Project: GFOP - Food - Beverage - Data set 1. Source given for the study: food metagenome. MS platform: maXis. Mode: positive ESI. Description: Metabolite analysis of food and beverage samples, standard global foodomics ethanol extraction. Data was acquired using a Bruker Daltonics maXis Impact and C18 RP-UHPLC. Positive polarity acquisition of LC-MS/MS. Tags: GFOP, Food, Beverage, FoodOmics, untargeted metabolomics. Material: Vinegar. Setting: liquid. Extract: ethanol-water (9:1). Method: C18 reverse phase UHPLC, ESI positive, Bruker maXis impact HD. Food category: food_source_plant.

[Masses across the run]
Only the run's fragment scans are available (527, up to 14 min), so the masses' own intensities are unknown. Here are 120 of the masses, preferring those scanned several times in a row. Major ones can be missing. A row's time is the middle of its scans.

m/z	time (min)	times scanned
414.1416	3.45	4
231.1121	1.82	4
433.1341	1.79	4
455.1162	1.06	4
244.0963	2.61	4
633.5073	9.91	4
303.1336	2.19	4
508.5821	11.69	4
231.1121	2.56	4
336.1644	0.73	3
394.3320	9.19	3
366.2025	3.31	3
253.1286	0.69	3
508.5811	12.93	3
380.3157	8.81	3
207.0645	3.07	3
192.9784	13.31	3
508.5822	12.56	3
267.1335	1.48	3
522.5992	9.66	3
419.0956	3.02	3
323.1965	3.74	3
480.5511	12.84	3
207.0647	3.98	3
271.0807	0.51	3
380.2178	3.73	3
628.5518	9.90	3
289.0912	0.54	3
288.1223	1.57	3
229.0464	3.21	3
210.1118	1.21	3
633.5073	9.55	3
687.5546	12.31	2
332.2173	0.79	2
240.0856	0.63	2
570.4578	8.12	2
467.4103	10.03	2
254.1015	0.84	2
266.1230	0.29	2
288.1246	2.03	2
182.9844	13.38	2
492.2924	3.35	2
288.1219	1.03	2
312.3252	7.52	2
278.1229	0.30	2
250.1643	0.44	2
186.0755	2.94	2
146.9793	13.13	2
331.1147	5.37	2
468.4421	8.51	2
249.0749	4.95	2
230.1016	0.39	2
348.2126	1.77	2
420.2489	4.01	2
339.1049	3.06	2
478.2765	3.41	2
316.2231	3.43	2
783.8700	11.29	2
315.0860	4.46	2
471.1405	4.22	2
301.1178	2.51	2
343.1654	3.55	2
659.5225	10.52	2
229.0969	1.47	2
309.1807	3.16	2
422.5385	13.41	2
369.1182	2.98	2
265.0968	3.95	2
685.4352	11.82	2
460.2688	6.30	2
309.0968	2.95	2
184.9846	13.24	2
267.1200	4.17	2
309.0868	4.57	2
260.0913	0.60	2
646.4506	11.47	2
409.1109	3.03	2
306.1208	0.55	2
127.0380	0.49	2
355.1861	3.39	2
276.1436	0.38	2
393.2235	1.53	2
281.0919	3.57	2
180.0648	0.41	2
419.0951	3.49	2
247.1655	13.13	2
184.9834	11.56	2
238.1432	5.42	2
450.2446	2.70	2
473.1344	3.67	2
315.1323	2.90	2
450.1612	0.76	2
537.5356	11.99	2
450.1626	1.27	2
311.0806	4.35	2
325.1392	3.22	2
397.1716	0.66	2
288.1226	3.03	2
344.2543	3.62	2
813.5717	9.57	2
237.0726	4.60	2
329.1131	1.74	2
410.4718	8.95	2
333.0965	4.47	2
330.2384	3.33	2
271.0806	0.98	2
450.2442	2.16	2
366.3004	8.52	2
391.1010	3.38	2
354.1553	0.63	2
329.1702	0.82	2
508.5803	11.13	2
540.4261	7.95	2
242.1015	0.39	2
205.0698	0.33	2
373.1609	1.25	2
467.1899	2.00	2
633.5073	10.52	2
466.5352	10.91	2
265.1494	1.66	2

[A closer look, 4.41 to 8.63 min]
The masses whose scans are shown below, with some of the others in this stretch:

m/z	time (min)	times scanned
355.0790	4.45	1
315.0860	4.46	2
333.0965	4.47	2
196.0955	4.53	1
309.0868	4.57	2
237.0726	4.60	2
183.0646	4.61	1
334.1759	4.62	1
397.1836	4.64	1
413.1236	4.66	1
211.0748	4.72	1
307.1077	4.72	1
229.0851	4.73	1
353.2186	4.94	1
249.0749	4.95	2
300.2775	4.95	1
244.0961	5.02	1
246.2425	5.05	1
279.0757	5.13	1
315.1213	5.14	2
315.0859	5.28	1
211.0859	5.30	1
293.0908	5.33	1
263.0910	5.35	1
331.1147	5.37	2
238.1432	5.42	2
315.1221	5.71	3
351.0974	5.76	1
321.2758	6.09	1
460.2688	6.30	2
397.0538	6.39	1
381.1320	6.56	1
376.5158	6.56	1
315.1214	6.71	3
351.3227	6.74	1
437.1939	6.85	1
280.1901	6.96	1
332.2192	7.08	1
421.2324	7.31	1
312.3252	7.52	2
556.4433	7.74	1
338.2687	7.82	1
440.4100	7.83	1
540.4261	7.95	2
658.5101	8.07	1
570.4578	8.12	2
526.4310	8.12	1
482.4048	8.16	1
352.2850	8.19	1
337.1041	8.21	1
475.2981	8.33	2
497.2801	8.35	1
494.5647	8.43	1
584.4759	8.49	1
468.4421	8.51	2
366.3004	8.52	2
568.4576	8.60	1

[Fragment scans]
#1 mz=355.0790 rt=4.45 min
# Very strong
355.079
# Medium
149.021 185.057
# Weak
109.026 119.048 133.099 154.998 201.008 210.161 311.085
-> Tentative composition C17H16NaO7+.
Annotated peaks:
  355.079 precursor
  311.085 C16H16NaO5+ (CO2 lost)
  185.057 C10H10NaO2+ (C7H6O5 lost)
  149.021 C6H6NaO3+
  119.048 C8H7O+
  109.026 C4H6NaO2+

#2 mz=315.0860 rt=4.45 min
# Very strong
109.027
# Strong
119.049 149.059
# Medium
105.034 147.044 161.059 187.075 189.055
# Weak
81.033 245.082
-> C17H15O6+; most likely C17H14O6 as [M+H]+. No structure assigned.
Annotated peaks:
  189.055 C11H9O3+ (C6H6O3 lost)
  187.075 C12H11O2+ (C5H4O4 lost)
  161.059 C10H9O2+ (C7H6O4 lost)
  149.059 C9H9O2+ (C8H6O4 lost)
  147.044 C9H7O2+ (C8H8O4 lost)
  119.049 C8H7O+ (C9H8O5 lost)
  109.027 C6H5O2+
  105.034 C7H5O+
  81.033 C5H5O+

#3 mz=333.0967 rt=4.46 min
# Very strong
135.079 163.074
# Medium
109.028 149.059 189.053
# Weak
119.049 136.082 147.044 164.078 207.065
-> C17H17O7+; most likely C17H16O7 as [M+H]+. No structure assigned.
Annotated peaks:
  207.065 C11H11O4+ (C6H6O3 lost)
  189.053 C11H9O3+ (C6H8O4 lost)
  163.074 C10H11O2+ (C7H6O5 lost)
  149.059 C9H9O2+ (C8H8O5 lost)
  147.044 C9H7O2+ (C8H10O5 lost)
  135.079 C9H11O+ (C8H6O6 lost)
  119.049 C8H7O+
  109.028 C6H5O2+

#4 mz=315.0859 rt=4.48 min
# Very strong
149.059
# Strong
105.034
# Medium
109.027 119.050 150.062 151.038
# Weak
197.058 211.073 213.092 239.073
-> C17H15O6+; most likely C17H14O6 as [M+H]+. No structure assigned.
Chance of each structure for C17H14O6 [M+H]+:
  1,3-benzodioxol-5-yl 3-(1,3-benzodioxol-5-yl)propanoate, O=C(CCc1ccc2c(c1)OCO2)Oc1ccc2c(c1)OCO2: 0.15
  1,3-benzodioxol-5-yl 2-(1,3-benzodioxol-5-yl)propanoate, CC(C(=O)Oc1ccc2c(c1)OCO2)c1ccc2c(c1)OCO2: 0.05
  none of these: 0.80
Annotated peaks:
  211.073 C14H11O2+ (C3H4O4 lost)
  197.058 C13H9O2+ (C4H6O4 lost)
  151.038 C8H7O3+ (C9H8O3 lost)
  149.059 C9H9O2+ (C8H6O4 lost)
  119.050 C8H7O+ (C9H8O5 lost)
  109.027 C6H5O2+
  105.034 C7H5O+

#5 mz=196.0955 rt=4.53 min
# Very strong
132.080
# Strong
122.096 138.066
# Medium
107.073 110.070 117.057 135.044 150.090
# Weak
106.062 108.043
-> C10H14NO3+; most likely C10H13NO3 as [M+H]+. No structure assigned.
Annotated peaks:
  150.090 C9H12NO+ (CH2O2 lost)
  135.044 C8H7O2+ (C2H7NO lost)
  132.080 C9H10N+ (CH2O2 + H2O lost)
  122.096 C8H12N+ (C2H2O3 lost)
  108.043 C6H6NO+ (C4H8O2 lost)

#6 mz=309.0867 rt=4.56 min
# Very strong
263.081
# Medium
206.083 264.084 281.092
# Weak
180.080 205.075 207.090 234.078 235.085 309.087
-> [M+H]+ of C17H12N2O4, probably Flazin, O=C(O)c1cc2c([nH]c3ccccc32)c(-c2ccc(CO)o2)n1.
Chance of each structure for C17H12N2O4 [M+H]+:
  Flazin, O=C(O)c1cc2c([nH]c3ccccc32)c(-c2ccc(CO)o2)n1: 0.81
  none of these: 0.19
Annotated peaks:
  309.087 precursor
  281.092 C16H13N2O3+ (CO lost)
  263.081 C16H11N2O2+ (CH2O2 lost)
  235.085 C15H11N2O+ (C2H2O3 lost)
  207.090 C14H11N2+ (C3H2O4 lost)
  205.075 C14H9N2+ (C3H4O4 lost)

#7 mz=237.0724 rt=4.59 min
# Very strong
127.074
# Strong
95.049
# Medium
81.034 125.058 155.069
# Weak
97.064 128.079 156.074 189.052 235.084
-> By mass alone: 81.034 C5H5O+. No confident formula. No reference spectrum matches.

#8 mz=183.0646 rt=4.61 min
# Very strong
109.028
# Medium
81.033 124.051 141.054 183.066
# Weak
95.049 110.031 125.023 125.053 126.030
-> C9H11O4+; most likely C9H10O4 as [M+H]+. No structure assigned.
Annotated peaks:
  183.066 precursor
  141.054 C7H9O3+ (C2H2O lost)
  125.023 C6H5O3+ (C3H6O lost)
  109.028 C6H5O2+ (C3H6O2 lost)
  95.049 C6H7O+ (C3H4O3 lost)
  81.033 C5H5O+ (C4H6O3 lost)

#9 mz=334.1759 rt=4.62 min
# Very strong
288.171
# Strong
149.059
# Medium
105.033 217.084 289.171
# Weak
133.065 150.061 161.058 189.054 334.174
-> Tentative composition C17H24N3O4+.
Chance of each structure for C17H23N3O4 [M+H]+:
  CC(C)C(NC(=O)N1CC2CC(C1)c1cccc(=O)n1C2)C(=O)O: 0.13
  none of these: 0.87
Annotated peaks:
  334.174 precursor
  288.171 C16H22N3O2+ (CH2O2 lost)
  189.054 C11H9O3+ (C6H15N3O lost)
  149.059 C9H9O2+ (C8H15N3O2 lost)
  133.065 C9H9O+
  105.033 C7H5O+

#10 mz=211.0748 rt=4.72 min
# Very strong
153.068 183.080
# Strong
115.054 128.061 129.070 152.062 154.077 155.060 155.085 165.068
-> Tentative composition C14H11O2+.
Annotated peaks:
  183.080 C13H11O+ (CO lost)
  165.068 C13H9+ (CH2O2 lost)
  155.085 C12H11+ (C2O2 lost)
  153.068 C12H9+ (C2H2O2 lost)
  129.070 C10H9+ (C4H2O2 lost)
  115.054 C9H7+ (C5H4O2 lost)

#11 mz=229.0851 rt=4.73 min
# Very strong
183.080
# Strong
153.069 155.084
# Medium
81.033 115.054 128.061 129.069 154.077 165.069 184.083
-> C14H13O3+; most likely C14H12O3 as [M+H]+. No structure assigned.
Annotated peaks:
  183.080 C13H11O+ (CH2O2 lost)
  165.069 C13H9+ (CH2O2 + H2O lost)
  155.084 C12H11+ (C2H2O3 lost)
  153.069 C12H9+ (C2H4O3 lost)
  129.069 C10H9+ (C4H4O3 lost)
  115.054 C9H7+ (C5H6O3 lost)
  81.033 C5H5O+ (C9H8O2 lost)

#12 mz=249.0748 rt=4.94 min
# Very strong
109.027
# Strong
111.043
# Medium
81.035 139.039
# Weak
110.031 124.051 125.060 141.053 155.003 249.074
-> C13H13O5+; most likely C13H12O5 as [M+H]+. No structure assigned.
Annotated peaks:
  249.074 precursor
  141.053 C7H9O3+ (C6H4O2 lost)
  139.039 C7H7O3+ (C6H6O2 lost)
  125.060 C7H9O2+ (C6H4O3 lost)
  111.043 C6H7O2+ (C7H6O3 lost)
  109.027 C6H5O2+ (C7H8O3 lost)

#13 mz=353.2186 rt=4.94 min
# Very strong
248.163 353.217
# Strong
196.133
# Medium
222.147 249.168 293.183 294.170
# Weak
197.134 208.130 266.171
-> Tentative formulas, best first: C17H29N4O4+, score 0.18. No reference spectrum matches.

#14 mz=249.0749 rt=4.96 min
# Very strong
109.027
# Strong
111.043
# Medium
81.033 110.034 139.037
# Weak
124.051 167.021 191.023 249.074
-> C13H13O5+; most likely C13H12O5 as [M+H]+. No structure assigned.
Annotated peaks:
  249.074 precursor
  111.043 C6H7O2+ (C7H6O3 lost)
  109.027 C6H5O2+ (C7H8O3 lost)
  81.033 C5H5O+ (C8H8O4 lost)

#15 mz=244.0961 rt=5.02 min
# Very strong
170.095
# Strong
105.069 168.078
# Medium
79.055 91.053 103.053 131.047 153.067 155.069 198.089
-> C14H14NO3+; most likely C14H13NO3 as [M+H]+. No structure assigned.
Chance of each structure for C14H13NO3 [M+H]+:
  2-(2-formylpyrrol-1-yl)-3-phenylpropanoic acid, O=Cc1cccn1C(Cc1ccccc1)C(=O)O: 0.49
  none of these: 0.51
Annotated peaks:
  198.089 C13H12NO+ (CH2O2 lost)
  170.095 C12H12N+ (C2H2O3 lost)
  155.069 C8H11O3+ (C6H3N lost)
  105.069 C8H9+ (C6H5NO3 lost)
  103.053 C8H7+ (C6H7NO3 lost)
  91.053 C7H7+ (C7H7NO3 lost)
  79.055 C6H7+ (C8H7NO3 lost)

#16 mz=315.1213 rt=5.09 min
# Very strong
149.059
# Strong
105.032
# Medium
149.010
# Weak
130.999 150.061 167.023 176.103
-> Diethylene glycol dibenzoate, O=C(OCCOCCOC(=O)c1ccccc1)c1ccccc1 or a close isomer (C18H18O5, [M+H]+).
Chance of each structure for C18H18O5 [M+H]+:
  Diethylene glycol dibenzoate, O=C(OCCOCCOC(=O)c1ccccc1)c1ccccc1: 0.41
  none of these: 0.59
Annotated peaks:
  149.059 C9H9O2+ (C9H10O3 lost)
  105.032 C7H5O+

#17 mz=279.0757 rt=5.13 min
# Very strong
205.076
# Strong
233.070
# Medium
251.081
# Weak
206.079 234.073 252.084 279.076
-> C16H11N2O3+; most likely C16H10N2O3 as [M+H]+. No structure assigned.
Chance of each structure for C16H10N2O3 [M+H]+:
  1-(furan-3-yl)-9H-pyrido[3,4-b]indole-3-carboxylic acid, O=C(O)c1cc2c([nH]c3ccccc32)c(-c2ccoc2)n1: 0.17
  Dehydroxymethylflazine, O=C(O)c1cc2c([nH]c3ccccc32)c(-c2ccco2)n1: 0.15
  none of these: 0.68
Annotated peaks:
  279.076 precursor
  251.081 C15H11N2O2+ (CO lost)
  233.070 C15H9N2O+ (CH2O2 lost)
  205.076 C14H9N2+ (C2H2O3 lost)

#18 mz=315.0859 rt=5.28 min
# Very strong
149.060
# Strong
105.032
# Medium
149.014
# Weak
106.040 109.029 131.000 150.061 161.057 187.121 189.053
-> C17H15O6+; most likely C17H14O6 as [M+H]+. No structure assigned.
Chance of each structure for C17H14O6 [M+H]+:
  4-(2-benzoyloxyethoxycarbonyl)benzoic acid, O=C(O)c1ccc(C(=O)OCCOC(=O)c2ccccc2)cc1: 0.10
  2-(2-benzoyloxyethoxycarbonyl)benzoic acid, O=C(OCCOC(=O)c1ccccc1C(=O)O)c1ccccc1: 0.08
  none of these: 0.82
Annotated peaks:
  189.053 C11H9O3+ (C6H6O3 lost)
  149.060 C9H9O2+ (C8H6O4 lost)
  109.029 C6H5O2+
  105.032 C7H5O+

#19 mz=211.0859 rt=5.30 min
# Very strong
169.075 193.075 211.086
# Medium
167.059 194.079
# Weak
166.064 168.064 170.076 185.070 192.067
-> Level 2: 1-acetyl beta carboline | C13H10N2O | [M+H]+ | [nH]1c2ccccc2c2ccnc(C(C)=O)c12.
Annotated peaks:
  211.086 precursor
  193.075 C13H9N2+ (H2O lost)
  185.070 C11H9N2O+ (C2H2 lost)
  169.075 C11H9N2+ (C2H2O lost)
  167.059 C11H7N2+ (C2H4O lost)
  166.064 C12H8N+ (CH3NO lost)

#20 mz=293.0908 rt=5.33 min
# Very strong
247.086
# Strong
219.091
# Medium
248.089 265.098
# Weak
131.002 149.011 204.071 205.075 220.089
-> C17H13N2O3+; most likely C17H12N2O3 as [M+H]+. No structure assigned.
Chance of each structure for C17H12N2O3 [M+H]+:
  Cc1ccc(-c2nc(C(=O)O)cc3c2[nH]c2ccccc23)o1 (in silico): 0.17
  O=C(O)Cc1c2ccccc2n2c1[nH]c(=O)c1ccccc12: 0.06
  none of these: 0.77
Annotated peaks:
  265.098 C16H13N2O2+ (CO lost)
  247.086 C16H11N2O+ (CH2O2 lost)
  219.091 C15H11N2+ (C2H2O3 lost)

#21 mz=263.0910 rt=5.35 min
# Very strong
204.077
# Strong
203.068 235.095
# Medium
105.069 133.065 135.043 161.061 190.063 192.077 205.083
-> Ion formula C14H15O5+; adduct and structure open.
Annotated peaks:
  235.095 C13H15O4+ (CO lost)
  203.068 C12H11O3+ (C2H4O2 lost)
  135.043 C8H7O2+ (C6H8O3 lost)
  133.065 C9H9O+ (C5H6O4 lost)
  105.069 C8H9+ (C6H6O5 lost)

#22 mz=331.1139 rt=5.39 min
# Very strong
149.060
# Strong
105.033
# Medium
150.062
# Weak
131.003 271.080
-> C16H20NaO6+; most likely C16H20O6 as [M+Na]+. No structure assigned.
Chance of each structure for C16H20O6 [M+Na]+:
  2-[2-(2-prop-2-enoyloxyethoxy)ethoxy]ethyl benzoate, C=CC(=O)OCCOCCOCCOC(=O)c1ccccc1: 0.09
  CCOC(=O)CC1(C2(c3ccccc3)OCCO2)OCCO1: 0.08
  none of these: 0.83
Annotated peaks:
  149.060 C9H9O2+ (C7H11NaO4 lost)
  105.033 C7H5O+

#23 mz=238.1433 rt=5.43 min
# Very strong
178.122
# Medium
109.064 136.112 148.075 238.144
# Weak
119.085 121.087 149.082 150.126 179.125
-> C13H20NO3+; most likely C13H19NO3 as [M+H]+. No structure assigned.
Annotated peaks:
  238.144 precursor
  178.122 C11H16NO+ (C2H4O2 lost)
  150.126 C10H16N+ (C3H4O3 lost)
  148.075 C9H10NO+ (C4H10O2 lost)
  136.112 C9H14N+ (C4H6O3 lost)
  119.085 C9H11+ (C4H9NO3 lost)
  109.064 C7H9O+ (C6H11NO2 lost)

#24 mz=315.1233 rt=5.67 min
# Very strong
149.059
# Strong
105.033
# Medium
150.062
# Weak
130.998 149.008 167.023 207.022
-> Diethylene glycol dibenzoate, O=C(OCCOCCOC(=O)c1ccccc1)c1ccccc1 or a close isomer (C18H18O5, [M+H]+).
Chance of each structure for C18H18O5 [M+H]+:
  Diethylene glycol dibenzoate, O=C(OCCOCCOC(=O)c1ccccc1)c1ccccc1: 0.41
  none of these: 0.59
Annotated peaks:
  149.059 C9H9O2+ (C9H10O3 lost)
  130.998 C4H3O5+ (C14H16 lost)
  105.033 C7H5O+

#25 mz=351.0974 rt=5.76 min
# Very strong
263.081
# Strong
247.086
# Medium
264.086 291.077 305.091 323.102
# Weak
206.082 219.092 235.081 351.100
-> C19H15N2O5+; most likely C19H14N2O5 as [M+H]+. No structure assigned.
Annotated peaks:
  351.100 precursor
  323.102 C18H15N2O4+ (CO lost)
  305.091 C18H13N2O3+ (CH2O2 lost)
  291.077 C17H11N2O3+ (C2H4O2 lost)
  263.081 C16H11N2O2+ (C3H4O3 lost)
  247.086 C16H11N2O+ (C3H4O4 lost)
  219.092 C15H11N2+ (C4H4O5 lost)

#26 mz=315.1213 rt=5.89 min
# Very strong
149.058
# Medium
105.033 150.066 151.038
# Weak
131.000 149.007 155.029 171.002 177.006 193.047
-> [M+H]+ of C18H18O5; best candidate, uncertain: Diethylene glycol dibenzoate, O=C(OCCOCCOC(=O)c1ccccc1)c1ccccc1.
Chance of each structure for C18H18O5 [M+H]+:
  Diethylene glycol dibenzoate, O=C(OCCOCCOC(=O)c1ccccc1)c1ccccc1: 0.66
  none of these: 0.34
Annotated peaks:
  193.047 C10H9O4+ (C8H10O lost)
  151.038 C8H7O3+ (C10H12O2 lost)
  149.058 C9H9O2+ (C9H10O3 lost)
  105.033 C7H5O+

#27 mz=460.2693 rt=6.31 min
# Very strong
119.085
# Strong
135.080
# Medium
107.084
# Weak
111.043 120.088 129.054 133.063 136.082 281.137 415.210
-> No confident formula. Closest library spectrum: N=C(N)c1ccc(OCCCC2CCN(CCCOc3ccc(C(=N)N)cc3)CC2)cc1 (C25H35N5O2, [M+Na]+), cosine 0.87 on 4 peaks; too weak to name it.

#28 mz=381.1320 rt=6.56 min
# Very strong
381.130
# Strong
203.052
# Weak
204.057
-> Tentative composition C20H22NaO6+.

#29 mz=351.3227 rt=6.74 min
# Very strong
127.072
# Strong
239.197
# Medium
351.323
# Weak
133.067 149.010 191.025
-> C19H39N6+; most likely C19H38N6 as [M+H]+. No structure assigned. A better scan would help confirm this.
Chance of each structure for C19H38N6 [M+H]+:
  CC(C)(C)CC(C)(C)Nc1nc(N)nc(NC(C)(C)CC(C)(C)C)n1 (in silico): 0.11
  CCC(C)(C)C(C)(C)N(c1nc(N)nc(N)n1)C(C)(C)C(C)(C)CC: 0.04
  none of these: 0.85
Annotated peaks:
  351.323 precursor
  239.197 C11H23N6+ (C8H16 lost)

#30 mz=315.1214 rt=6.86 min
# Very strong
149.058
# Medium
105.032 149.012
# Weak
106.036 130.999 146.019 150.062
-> Diethylene glycol dibenzoate, O=C(OCCOCCOC(=O)c1ccccc1)c1ccccc1 or a close isomer (C18H18O5, [M+H]+).
Chance of each structure for C18H18O5 [M+H]+:
  Diethylene glycol dibenzoate, O=C(OCCOCCOC(=O)c1ccccc1)c1ccccc1: 0.41
  none of these: 0.59
Annotated peaks:
  149.058 C9H9O2+ (C9H10O3 lost)
  105.032 C7H5O+

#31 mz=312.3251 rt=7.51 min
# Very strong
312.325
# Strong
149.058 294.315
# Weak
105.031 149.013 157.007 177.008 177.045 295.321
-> Tentative composition C20H42NO+.
Annotated peaks:
  312.325 precursor
  294.315 C20H40N+ (H2O lost)

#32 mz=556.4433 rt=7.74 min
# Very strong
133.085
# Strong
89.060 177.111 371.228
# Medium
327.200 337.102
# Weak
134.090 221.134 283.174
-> [M+NH4]+ of C28H58O9; a weak lead is Octaethylene glycol monododecyl ether, CCCCCCCCCCCCOCCOCCOCCOCCOCCOCCOCCOCCO or something close to it.
Annotated peaks:
  371.228 C16H35O9+ (C12H27N lost)
  327.200 C14H31O8+
  283.174 C12H27O7+
  177.111 C8H17O4+
  133.085 C6H13O3+
  89.060 C4H9O2+

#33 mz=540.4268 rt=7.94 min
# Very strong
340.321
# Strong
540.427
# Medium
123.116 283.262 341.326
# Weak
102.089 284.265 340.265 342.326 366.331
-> C31H58NO6+; most likely C31H57NO6 as [M+H]+. No structure assigned.
Chance of each structure for C31H57NO6 [M+H]+:
  CCCCCCCCCCCCCCCC(=O)OCCN1C(C)(C)CC(OC(=O)CCC(=O)O)CC1(C)C (in silico): 0.23
  none of these: 0.77
Annotated peaks:
  540.427 precursor
  340.321 C21H42NO2+
  283.262 C18H35O2+
  123.116 C9H15+

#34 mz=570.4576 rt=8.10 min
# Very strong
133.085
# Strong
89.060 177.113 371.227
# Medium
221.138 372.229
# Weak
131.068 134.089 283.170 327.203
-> Ion formula C29H64NO9+; adduct and structure open.
Annotated peaks:
  371.227 C16H35O9+ (C13H29N lost)
  221.138 C10H21O5+
  133.085 C6H13O3+
  131.068 C6H11O3+
  89.060 C4H9O2+

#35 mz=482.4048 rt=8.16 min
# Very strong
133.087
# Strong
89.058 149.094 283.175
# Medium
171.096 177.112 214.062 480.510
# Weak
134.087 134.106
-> C25H56NO7+; most likely C25H52O7 as [M+NH4]+. No structure assigned. A better scan would help confirm this.
Chance of each structure for C25H52O7 [M+NH4]+:
  CCCCCCCCCCCCCOCCOCCOCCOCCOCCOCCO: 0.22
  CCCCCCCCCCCC(C)OCCOCCOCCOCCOCCOCCO (in silico): 0.06
  none of these: 0.72
Annotated peaks:
  283.175 C12H27O7+ (C13H29N lost)
  149.094 C10H13O+

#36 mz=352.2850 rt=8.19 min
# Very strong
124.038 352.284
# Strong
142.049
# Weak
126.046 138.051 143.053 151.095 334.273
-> Tentative composition C21H38NO3+.
Chance of each structure for C21H37NO3 [M+H]+:
  dodecyl 2-methylidene-3-(propan-2-ylcarbamoyl)but-3-enoate, C=C(C(=C)C(=O)OCCCCCCCCCCCC)C(=O)NC(C)C: 0.11
  none of these: 0.89
Annotated peaks:
  352.284 precursor
  334.273 C21H36NO2+ (H2O lost)
  142.049 C6H8NO3+
  124.038 C6H6NO2+

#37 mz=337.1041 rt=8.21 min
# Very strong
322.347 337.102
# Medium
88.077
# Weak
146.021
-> Tentative composition C18H18NaO5+. Much of the strong signal is not assigned to this ion.

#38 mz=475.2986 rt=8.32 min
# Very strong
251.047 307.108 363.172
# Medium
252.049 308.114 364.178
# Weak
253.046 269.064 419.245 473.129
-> C28H44O4P+; most likely C28H43O4P as [M+H]+. No structure assigned.
Annotated peaks:
  363.172 C20H28O4P+ (C8H16 lost)
  307.108 C16H20O4P+ (C12H24 lost)

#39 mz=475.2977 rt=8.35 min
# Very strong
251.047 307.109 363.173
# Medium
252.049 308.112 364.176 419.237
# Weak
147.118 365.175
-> C28H44O4P+; most likely C28H43O4P as [M+H]+. No structure assigned.
Annotated peaks:
  363.173 C20H28O4P+ (C8H16 lost)
  307.109 C16H20O4P+ (C12H24 lost)

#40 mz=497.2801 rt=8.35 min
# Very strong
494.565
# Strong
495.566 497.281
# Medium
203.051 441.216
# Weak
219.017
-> Appears at about the same time as scan 38, and the two masses fit one molecule, C28H43O4P, as [M+H]+ there and [M+Na]+ here. That would make the ion C28H43NaO4P+.

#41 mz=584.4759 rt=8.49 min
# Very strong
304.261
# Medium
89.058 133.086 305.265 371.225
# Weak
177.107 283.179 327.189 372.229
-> Tentative composition C30H66NO9+.
Annotated peaks:
  371.225 C16H35O9+
  304.261 C20H34NO+
  133.086 C6H13O3+
  89.058 C4H9O2+

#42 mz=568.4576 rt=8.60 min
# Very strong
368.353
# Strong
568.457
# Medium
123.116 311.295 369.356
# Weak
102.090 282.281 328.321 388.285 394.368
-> C33H62NO6+; most likely C33H61NO6 as [M+H]+. No structure assigned.
Chance of each structure for C33H61NO6 [M+H]+:
  CCCCCCCCCCCCCCCCCC(=O)OCCN1C(C)(C)CC(OC(=O)CCC(=O)O)CC1(C)C (in silico): 0.22
  none of these: 0.78
Annotated peaks:
  568.457 precursor
  394.368 C25H48NO2+ (C8H14O4 lost)
  368.353 C23H46NO2+
  311.295 C20H39O2+
  123.116 C9H15+
  102.090 C5H12NO+

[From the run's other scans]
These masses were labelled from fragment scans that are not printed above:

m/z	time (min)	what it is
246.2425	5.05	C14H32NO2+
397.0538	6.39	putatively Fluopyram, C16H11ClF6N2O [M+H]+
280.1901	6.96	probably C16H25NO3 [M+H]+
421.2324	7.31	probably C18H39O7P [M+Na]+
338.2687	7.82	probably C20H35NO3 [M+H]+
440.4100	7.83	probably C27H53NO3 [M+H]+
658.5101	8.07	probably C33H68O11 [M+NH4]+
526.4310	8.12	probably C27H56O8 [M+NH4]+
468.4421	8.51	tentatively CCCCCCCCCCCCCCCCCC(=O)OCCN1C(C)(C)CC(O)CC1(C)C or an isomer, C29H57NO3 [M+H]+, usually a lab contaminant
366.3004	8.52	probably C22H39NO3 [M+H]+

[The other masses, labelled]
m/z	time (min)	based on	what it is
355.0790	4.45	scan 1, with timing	probably [M+Na]+ of the molecule that gives 333.0965 (C17H16O7)
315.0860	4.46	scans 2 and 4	probably C17H14O6 [M+H]+
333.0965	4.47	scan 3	probably C17H16O7 [M+H]+
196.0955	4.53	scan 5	probably C10H13NO3 [M+H]+
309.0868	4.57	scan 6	likely Flazin, C17H12N2O4 [M+H]+
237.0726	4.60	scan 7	not assigned
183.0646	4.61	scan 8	probably C9H10O4 [M+H]+
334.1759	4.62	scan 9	tentatively C17H24N3O4+
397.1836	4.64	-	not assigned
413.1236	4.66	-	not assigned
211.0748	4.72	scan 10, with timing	probably [M+H-H2O]+ of the molecule that gives 229.0851 (C14H12O3)
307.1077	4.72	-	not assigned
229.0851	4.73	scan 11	probably C14H12O3 [M+H]+
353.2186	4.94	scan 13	not assigned
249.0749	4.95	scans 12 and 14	probably C13H12O5 [M+H]+
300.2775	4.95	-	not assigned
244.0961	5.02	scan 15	probably C14H13NO3 [M+H]+
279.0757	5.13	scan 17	probably C16H10N2O3 [M+H]+
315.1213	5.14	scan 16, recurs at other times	Diethylene glycol dibenzoate or an isomer, C18H18O5 [M+H]+, usually a lab contaminant (perhaps background, or a peak's tail)
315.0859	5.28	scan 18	probably C17H14O6 [M+H]+
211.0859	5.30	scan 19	putatively 1-acetyl beta carboline, C13H10N2O [M+H]+
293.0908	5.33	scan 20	probably C17H12N2O3 [M+H]+
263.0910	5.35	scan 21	C14H15O5+
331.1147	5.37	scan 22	probably C16H20O6 [M+Na]+
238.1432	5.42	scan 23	probably C13H19NO3 [M+H]+
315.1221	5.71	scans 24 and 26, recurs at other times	Diethylene glycol dibenzoate or an isomer, C18H18O5 [M+H]+, usually a lab contaminant (perhaps background, or a peak's tail)
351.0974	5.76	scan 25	probably C19H14N2O5 [M+H]+
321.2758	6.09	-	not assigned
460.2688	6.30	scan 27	not assigned
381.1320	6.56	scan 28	tentatively C20H22NaO6+
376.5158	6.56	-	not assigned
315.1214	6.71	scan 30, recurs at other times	Diethylene glycol dibenzoate or an isomer, C18H18O5 [M+H]+, usually a lab contaminant (perhaps background, or a peak's tail)
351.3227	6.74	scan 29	probably C19H38N6 [M+H]+
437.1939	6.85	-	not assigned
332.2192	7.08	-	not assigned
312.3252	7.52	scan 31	tentatively C20H42NO+
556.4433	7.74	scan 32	tentatively Octaethylene glycol monododecyl ether or an isomer, C28H58O9 [M+NH4]+, usually a lab contaminant
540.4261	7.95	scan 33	probably C31H57NO6 [M+H]+
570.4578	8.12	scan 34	C29H64NO9+
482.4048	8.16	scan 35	probably C25H52O7 [M+NH4]+
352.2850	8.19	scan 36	tentatively C21H38NO3+
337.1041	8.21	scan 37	tentatively C18H18NaO5+ (the spectrum may be mixed)
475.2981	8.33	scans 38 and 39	probably C28H43O4P [M+H]+
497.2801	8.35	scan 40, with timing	probably [M+Na]+ of the molecule that gives 475.2981 (C28H43O4P)
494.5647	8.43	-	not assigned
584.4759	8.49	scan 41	tentatively C30H66NO9+
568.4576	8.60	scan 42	probably C33H61NO6 [M+H]+

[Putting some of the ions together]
- At 4.47 min, 2 masses probably come from one molecule, C17H16O7: 333.0965 [M+H]+ and 355.0790 [M+Na]+.
- At 4.73 min, 2 masses probably come from one molecule, C14H12O3: 229.0851 [M+H]+ and 211.0748 [M+H-H2O]+.
- At 8.33 min, 2 masses probably come from one molecule, C28H43O4P: 475.2981 [M+H]+ and 497.2801 [M+Na]+.